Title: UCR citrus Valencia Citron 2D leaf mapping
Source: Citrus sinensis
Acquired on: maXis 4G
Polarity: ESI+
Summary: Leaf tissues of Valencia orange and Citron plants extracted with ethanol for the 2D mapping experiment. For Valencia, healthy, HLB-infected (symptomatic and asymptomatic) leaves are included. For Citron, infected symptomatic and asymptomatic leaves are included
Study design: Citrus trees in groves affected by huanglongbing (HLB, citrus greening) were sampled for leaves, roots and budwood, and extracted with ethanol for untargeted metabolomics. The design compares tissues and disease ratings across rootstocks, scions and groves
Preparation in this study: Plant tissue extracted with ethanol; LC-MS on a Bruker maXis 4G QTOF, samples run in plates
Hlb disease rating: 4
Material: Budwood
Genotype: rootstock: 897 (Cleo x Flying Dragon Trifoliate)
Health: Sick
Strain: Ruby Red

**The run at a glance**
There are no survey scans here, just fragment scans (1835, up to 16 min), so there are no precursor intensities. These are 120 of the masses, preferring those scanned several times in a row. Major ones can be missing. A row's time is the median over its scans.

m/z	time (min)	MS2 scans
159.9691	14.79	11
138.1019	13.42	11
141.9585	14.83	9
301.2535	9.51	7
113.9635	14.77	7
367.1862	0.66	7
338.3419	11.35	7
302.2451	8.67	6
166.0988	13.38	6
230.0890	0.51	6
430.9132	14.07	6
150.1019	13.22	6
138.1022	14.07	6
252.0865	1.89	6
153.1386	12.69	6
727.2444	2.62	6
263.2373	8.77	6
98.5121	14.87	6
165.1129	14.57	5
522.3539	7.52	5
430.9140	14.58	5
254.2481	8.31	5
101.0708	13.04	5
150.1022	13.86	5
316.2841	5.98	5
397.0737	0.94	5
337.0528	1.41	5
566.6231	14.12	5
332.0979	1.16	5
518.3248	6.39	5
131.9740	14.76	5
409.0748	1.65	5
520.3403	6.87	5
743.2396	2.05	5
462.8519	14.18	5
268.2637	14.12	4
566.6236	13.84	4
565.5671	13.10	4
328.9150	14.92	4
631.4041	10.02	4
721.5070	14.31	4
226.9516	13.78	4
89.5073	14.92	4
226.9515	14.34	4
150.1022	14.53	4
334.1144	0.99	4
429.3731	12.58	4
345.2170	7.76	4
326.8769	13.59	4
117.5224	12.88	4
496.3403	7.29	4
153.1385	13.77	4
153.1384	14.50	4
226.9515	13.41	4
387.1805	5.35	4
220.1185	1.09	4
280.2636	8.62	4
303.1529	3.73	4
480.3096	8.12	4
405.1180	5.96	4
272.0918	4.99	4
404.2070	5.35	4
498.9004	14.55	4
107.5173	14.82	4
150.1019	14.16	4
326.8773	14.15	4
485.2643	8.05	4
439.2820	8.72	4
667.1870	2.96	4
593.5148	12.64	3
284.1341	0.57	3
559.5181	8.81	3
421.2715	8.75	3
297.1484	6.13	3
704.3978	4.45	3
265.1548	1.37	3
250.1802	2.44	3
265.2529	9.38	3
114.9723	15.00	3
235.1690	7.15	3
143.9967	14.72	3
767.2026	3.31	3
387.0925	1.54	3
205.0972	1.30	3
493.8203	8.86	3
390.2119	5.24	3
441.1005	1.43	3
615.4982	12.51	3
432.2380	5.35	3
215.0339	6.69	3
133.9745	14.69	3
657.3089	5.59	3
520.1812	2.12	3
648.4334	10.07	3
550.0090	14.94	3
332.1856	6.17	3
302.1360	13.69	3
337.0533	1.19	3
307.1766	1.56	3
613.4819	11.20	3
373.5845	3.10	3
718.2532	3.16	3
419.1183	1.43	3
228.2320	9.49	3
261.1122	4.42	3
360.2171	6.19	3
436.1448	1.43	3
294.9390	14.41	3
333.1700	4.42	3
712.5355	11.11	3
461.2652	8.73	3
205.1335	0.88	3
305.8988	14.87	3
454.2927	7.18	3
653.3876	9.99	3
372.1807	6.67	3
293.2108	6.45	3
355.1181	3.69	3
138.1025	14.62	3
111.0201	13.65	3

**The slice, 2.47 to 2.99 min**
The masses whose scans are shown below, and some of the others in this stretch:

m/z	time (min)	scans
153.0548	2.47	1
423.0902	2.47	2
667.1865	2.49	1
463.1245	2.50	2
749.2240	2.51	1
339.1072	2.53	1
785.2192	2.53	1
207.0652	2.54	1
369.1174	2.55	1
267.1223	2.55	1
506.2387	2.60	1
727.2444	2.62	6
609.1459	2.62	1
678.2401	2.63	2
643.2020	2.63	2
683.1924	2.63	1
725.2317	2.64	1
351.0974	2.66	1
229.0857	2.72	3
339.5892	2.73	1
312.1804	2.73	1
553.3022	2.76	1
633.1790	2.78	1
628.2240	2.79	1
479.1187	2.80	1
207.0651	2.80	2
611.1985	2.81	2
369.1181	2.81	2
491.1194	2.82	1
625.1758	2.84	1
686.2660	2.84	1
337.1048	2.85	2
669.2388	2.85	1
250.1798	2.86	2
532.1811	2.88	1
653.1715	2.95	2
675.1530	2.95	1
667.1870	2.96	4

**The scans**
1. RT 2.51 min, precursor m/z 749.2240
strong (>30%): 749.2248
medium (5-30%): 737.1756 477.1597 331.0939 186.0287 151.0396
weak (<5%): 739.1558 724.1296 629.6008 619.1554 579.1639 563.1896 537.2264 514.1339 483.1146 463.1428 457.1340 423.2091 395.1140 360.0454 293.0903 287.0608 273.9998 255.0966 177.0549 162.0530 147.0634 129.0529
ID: C33H42NaO18+; most likely C33H42O18 as [M+Na]+. No structure assigned. This ion alone may not settle the call.
Annotated peaks: 129.0529 C4H10NaO3+; 151.0396 C8H7O3+; 177.0549 C10H9O3+; 186.0287 C9H7NaO3+•; 287.0608 C8H15O11+; 331.0939 C19H16NaO4+; 360.0454 C15H13NaO9+•; 395.1140 C13H24NaO12+; 457.1340 C20H25O12+; 477.1597 C20H29O13+; 483.1146 C21H23O13+; 749.2248 C33H42NaO18+ (precursor)

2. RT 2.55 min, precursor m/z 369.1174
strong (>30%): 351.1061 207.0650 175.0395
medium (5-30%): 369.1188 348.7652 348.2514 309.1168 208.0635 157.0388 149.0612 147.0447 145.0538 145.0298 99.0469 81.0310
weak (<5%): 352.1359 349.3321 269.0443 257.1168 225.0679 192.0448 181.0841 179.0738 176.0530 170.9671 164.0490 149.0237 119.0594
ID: C17H21O9+; most likely C17H20O9 as [M+H]+. No structure assigned. A better scan would help confirm this.
Annotated peaks: 147.0447 C9H7O2+; 149.0237 C8H5O3+; 175.0395 C10H7O3+; 207.0650 C11H11O4+; 257.1168 C16H17O3+; 269.0443 C15H9O5+; 351.1061 C17H19O8+ loss of H2O; 369.1188 C17H21O9+ (precursor)

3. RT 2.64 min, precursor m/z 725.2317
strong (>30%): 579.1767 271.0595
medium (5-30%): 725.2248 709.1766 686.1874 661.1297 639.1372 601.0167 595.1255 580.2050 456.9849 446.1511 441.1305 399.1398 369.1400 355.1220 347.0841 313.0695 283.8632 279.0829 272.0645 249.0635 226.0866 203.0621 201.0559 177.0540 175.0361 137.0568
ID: Best ion formula, uncertain: C33H41O18+. A better scan would help confirm this.
Structure candidates for C33H40O18 [M+H]+, most likely first: 0.10 Ligustroflavone, CC1OC(OCC2OC(Oc3cc(O)c4c(=O)cc(-c5ccc(O)cc5)oc4c3)C(OC3OC(C)C(O)C(O)C3O)C(O)C2O)C(O)C(O)C1O; 0.90 none of these
Annotated peaks: 177.0540 C10H9O3+; 271.0595 C15H11O5+; 313.0695 C17H13O6+; 355.1220 C13H23O11+; 369.1400 C14H25O11+; 725.2248 C33H41O18+ (precursor)

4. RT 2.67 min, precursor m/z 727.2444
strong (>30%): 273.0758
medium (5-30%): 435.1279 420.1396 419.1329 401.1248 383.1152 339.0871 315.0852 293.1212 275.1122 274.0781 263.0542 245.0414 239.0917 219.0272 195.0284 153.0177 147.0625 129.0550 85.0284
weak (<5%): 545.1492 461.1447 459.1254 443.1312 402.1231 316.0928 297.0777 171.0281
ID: C33H43O18+; most likely C33H42O18 as [M+H]+. No structure assigned. Likely class: Flavonoids.
Structure candidates for C33H42O18 [M+H]+, most likely first: 0.16 Naringin 6''-rhamnoside, CC1OC(OCC2OC(Oc3cc(O)c4c(c3)OC(c3ccc(O)cc3)CC4=O)C(OC3OC(C)C(O)C(O)C3O)C(O)C2O)C(O)C(O)C1O; 0.04 CC1OC(OC2C(OC3C(Oc4cc(O)c5c(c4)OC(c4ccc(O)cc4)CC5=O)OC(CO)C(O)C3O)OC(C)C(O)C2O)C(O)C(O)C1O (in silico); 0.80 none of these
Annotated peaks: 85.0284 C4H5O2+; 129.0550 C6H9O3+; 153.0177 C7H5O4+; 195.0284 C9H7O5+; 239.0917 C12H15O5+; 263.0542 C13H11O6+; 273.0758 C15H13O5+; 275.1122 C12H19O7+; 315.0852 C17H15O6+; 339.0871 C19H15O6+; 419.1329 C21H23O9+; 435.1279 C21H23O10+

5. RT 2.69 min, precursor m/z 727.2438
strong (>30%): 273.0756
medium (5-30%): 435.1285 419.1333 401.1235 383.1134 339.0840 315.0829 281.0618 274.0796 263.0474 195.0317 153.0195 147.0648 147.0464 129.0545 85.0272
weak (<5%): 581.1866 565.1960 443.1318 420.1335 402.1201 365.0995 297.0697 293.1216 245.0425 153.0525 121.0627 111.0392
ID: C33H43O18+; most likely C33H42O18 as [M+H]+. No structure assigned. Likely class: Flavonoids.
Structure candidates for C33H42O18 [M+H]+, most likely first: 0.16 Naringin 6''-rhamnoside, CC1OC(OCC2OC(Oc3cc(O)c4c(c3)OC(c3ccc(O)cc3)CC4=O)C(OC3OC(C)C(O)C(O)C3O)C(O)C2O)C(O)C(O)C1O; 0.04 CC1OC(OC2C(OC3C(Oc4cc(O)c5c(c4)OC(c4ccc(O)cc4)CC5=O)OC(CO)C(O)C3O)OC(C)C(O)C2O)C(O)C(O)C1O (in silico); 0.80 none of these
Annotated peaks: 129.0545 C6H9O3+; 147.0648 C6H11O4+; 273.0756 C15H13O5+; 293.1216 C12H21O8+; 383.1134 C21H19O7+; 401.1235 C21H21O8+; 419.1333 C21H23O9+; 435.1285 C21H23O10+; 443.1318 C23H23O9+

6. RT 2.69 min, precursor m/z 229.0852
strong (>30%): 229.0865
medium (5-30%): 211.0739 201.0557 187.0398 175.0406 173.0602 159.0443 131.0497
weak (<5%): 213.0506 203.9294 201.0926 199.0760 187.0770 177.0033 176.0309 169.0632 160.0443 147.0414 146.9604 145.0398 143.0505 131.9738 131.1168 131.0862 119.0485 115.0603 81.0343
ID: Best ion formula, uncertain: C14H13O3+.

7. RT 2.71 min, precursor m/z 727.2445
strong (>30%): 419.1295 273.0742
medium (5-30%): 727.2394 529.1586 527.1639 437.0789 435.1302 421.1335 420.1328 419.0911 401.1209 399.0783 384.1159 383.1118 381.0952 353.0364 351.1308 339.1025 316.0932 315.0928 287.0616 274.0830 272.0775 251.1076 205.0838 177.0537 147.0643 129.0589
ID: C33H43O18+; most likely C33H42O18 as [M+H]+. No structure assigned.

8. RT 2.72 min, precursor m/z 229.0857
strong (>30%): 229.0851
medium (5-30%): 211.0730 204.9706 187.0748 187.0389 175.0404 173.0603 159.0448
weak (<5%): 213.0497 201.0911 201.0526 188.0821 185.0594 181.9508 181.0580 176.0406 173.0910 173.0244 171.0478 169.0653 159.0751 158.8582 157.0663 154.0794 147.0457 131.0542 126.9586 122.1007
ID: Ion formula C14H13O3+; adduct and structure open.

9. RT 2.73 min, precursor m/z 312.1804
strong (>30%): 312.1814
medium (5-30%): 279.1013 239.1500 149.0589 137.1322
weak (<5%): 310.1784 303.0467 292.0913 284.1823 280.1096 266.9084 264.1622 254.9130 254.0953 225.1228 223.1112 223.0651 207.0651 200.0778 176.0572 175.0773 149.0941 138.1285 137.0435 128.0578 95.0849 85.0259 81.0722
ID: Best ion formula, uncertain: C16H26NO5+.

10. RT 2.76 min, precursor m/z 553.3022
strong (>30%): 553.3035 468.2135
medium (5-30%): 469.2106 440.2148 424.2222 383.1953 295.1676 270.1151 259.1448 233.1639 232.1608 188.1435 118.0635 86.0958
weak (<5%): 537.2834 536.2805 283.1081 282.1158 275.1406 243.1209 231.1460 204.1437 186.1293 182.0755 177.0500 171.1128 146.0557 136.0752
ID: Ion formula C30H41N4O6+; adduct and structure open.
Annotated peaks: 86.0958 C5H12N+; 136.0752 C8H10NO+; 146.0557 C4H8N3O3+; 171.1128 C8H15N2O2+; 177.0500 C5H9N2O5+; 188.1435 C13H18N+; 233.1639 C14H21N2O+; 259.1448 C15H19N2O2+; 270.1151 C19H14N2+•; 282.1158 C20H14N2+•; 283.1081 C16H15N2O3+; 295.1676 C18H21N3O+•; 383.1953 C22H27N2O4+; 424.2222 C24H30N3O4+; 468.2135 C25H30N3O6+ loss of C5H11N; 537.2834 C30H39N3O6+•; 553.3035 C30H41N4O6+ (precursor)

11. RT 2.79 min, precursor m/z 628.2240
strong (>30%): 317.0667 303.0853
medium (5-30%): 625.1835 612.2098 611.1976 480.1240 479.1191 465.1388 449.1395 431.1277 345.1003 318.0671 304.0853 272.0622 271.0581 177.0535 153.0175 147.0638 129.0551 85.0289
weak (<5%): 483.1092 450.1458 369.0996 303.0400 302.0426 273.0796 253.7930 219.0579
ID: Ion formula C28H38NO15+; adduct and structure open.
Annotated peaks: 85.0289 C4H5O2+; 129.0551 C6H9O3+; 153.0175 C7H5O4+; 177.0535 C10H9O3+; 303.0853 C16H15O6+; 317.0667 C19H11NO4+•; 465.1388 C22H25O11+; 479.1191 C22H23O12+; 611.1976 C28H35O15+ loss of NH3

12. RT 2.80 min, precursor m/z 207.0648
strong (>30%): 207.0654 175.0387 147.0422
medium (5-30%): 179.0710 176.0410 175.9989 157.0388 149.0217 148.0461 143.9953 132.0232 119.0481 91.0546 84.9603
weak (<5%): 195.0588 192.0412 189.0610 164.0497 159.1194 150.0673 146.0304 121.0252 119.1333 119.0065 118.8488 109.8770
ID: [M+H-H2O]+ of C11H12O5, probably Sinapic acid, COc1cc(C=CC(=O)O)cc(OC)c1O. Likely class: Cinnamic acids and derivatives. A better scan would help confirm this.
Structure candidates for C11H12O5 [M+H-H2O]+, most likely first: 0.78 Sinapic acid, COc1cc(C=CC(=O)O)cc(OC)c1O; 0.22 none of these
Annotated peaks: 91.0546 C7H7+ benzyl/tropylium; 119.0481 C8H7O+ loss of C3H4O3; 175.0387 C10H7O3+ loss of CH4O; 179.0710 C10H11O3+ loss of CO; 207.0654 C11H11O4+ (precursor)

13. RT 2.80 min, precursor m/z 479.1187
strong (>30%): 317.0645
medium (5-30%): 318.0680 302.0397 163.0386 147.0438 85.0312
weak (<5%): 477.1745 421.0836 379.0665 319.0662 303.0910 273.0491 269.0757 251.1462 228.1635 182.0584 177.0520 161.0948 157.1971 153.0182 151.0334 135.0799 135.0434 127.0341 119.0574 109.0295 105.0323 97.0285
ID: Ion formula C22H23O12+; adduct and structure open. Likely class: Flavonoids.
Annotated peaks: 147.0438 C9H7O2+; 163.0386 C9H7O3+; 317.0645 C16H13O7+

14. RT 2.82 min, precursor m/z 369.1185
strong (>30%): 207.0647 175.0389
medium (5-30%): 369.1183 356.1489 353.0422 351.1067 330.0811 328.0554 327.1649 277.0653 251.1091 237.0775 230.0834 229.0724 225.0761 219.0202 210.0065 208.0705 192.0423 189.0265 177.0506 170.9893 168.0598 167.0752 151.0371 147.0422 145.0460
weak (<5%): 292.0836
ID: C17H21O9+; most likely C17H20O9 as [M+H]+. No structure assigned. Likely class: Cinnamic acids and derivatives.
Annotated peaks: 175.0389 C10H7O3+; 192.0423 C10H8O4+•; 207.0647 C11H11O4+; 225.0761 C11H13O5+; 351.1067 C17H19O8+ loss of H2O; 369.1183 C17H21O9+ (precursor)

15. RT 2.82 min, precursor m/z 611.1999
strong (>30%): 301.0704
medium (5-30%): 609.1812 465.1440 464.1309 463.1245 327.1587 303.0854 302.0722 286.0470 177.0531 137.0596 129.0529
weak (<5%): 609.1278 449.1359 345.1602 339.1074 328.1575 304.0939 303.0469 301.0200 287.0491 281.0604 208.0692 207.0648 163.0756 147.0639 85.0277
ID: [M+H]+ of C28H34O15; probably Hesperidin, COc1ccc(C2CC(=O)c3c(O)cc(OC4OC(COC5OC(C)C(O)C(O)C5O)C(O)C(O)C4O)cc3O2)cc1O or a near isomer. Likely class: Flavonoids.
Structure candidates for C28H34O15 [M+H]+, most likely first: 0.34 Hesperidin, COc1ccc(C2CC(=O)c3c(O)cc(OC4OC(COC5OC(C)C(O)C(O)C5O)C(O)C(O)C4O)cc3O2)cc1O; 0.04 Neohesperidin, COc1ccc(C2CC(=O)c3c(O)cc(OC4OC(CO)C(O)C(O)C4OC4OC(C)C(O)C(O)C4O)cc3O2)cc1O; 0.04 Clematin, COc1cc(C2CC(=O)c3c(O)cc(OC4OC(COC5OC(C)C(O)C(O)C5O)C(O)C(O)C4O)cc3O2)ccc1O; 0.04 COc1ccc(C=CC(=O)c2c(O)cc(OC3OC(CO)C(O)C(O)C3OC3OC(C)C(O)C(O)C3O)cc2O)cc1O; 0.54 none of these
Annotated peaks: 85.0277 C4H5O2+; 137.0596 C8H9O2+; 301.0704 C16H13O6+; 303.0854 C16H15O6+; 327.1587 C20H23O4+; 463.1245 C22H23O11+

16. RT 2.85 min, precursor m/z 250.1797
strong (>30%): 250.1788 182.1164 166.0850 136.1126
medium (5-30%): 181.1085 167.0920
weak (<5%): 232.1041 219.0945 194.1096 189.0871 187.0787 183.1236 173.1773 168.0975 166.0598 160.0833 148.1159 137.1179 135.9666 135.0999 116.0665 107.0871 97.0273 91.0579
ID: Best ion formula, uncertain: C15H24NO2+. A better scan would help confirm this.
Annotated peaks: 136.1126 C9H14N+; 182.1164 C10H16NO2+ loss of C5H8; 250.1788 C15H24NO2+ (precursor)

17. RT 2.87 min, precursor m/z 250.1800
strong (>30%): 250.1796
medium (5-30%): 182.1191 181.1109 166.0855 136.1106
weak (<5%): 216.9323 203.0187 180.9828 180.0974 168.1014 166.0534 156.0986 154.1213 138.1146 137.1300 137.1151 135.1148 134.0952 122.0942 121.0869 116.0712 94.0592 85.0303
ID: Best ion formula, uncertain: C15H24NO2+. A better scan would help confirm this.

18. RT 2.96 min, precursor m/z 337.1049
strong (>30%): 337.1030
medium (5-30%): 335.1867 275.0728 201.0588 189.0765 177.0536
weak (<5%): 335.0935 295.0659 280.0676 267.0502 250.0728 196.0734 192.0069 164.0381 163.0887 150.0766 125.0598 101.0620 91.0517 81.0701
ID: Best ion formula, uncertain: C18H18NaO5+. A better scan would help confirm this.

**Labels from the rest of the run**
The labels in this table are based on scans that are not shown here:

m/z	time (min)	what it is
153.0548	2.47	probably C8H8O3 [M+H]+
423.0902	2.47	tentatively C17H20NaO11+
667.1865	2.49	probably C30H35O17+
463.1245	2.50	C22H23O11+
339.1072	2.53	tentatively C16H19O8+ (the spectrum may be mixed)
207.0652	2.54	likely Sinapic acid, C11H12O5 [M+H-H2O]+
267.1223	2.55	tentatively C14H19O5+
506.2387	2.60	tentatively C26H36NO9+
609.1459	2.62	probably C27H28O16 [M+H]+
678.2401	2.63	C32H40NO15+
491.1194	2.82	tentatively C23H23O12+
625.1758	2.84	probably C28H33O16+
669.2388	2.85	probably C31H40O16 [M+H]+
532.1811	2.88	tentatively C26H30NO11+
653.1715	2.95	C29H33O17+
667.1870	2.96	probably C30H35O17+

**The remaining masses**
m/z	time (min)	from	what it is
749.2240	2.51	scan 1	probably C33H42O18 [M+Na]+
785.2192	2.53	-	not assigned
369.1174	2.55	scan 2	probably C17H20O9 [M+H]+
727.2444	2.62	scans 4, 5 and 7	probably C33H42O18 [M+H]+
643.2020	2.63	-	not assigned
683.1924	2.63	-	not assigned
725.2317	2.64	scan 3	tentatively C33H41O18+
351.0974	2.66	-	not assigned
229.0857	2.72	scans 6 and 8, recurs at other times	tentatively C14H13O3+ (perhaps background, or a peak's tail)
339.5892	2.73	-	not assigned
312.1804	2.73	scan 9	tentatively C16H26NO5+
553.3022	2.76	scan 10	C30H41N4O6+
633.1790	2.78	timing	probably [M+Na]+ of the molecule that gives 611.1985 (likely Hesperidin or an isomer)
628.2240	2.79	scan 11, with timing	probably [M+NH4]+ of the molecule that gives 611.1985 (likely Hesperidin or an isomer)
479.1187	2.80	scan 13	C22H23O12+
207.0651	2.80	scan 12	likely Sinapic acid, C11H12O5 [M+H-H2O]+
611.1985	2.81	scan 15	likely Hesperidin or an isomer, C28H34O15 [M+H]+
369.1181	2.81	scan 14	probably C17H20O9 [M+H]+
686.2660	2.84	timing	probably [M+NH4]+ of the molecule that gives 669.2388 (C31H40O16)
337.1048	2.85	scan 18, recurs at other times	tentatively C18H18NaO5+ (perhaps background, or a peak's tail)
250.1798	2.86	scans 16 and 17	tentatively C15H24NO2+
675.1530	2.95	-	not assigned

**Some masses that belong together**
- At 2.81 min, 3 masses probably come from one molecule, likely Hesperidin or an isomer (C28H34O15): 611.1985 [M+H]+, 633.1790 [M+Na]+ and 628.2240 [M+NH4]+.
- At 2.85 min, 2 masses probably come from one molecule, C31H40O16: 669.2388 [M+H]+ and 686.2660 [M+NH4]+.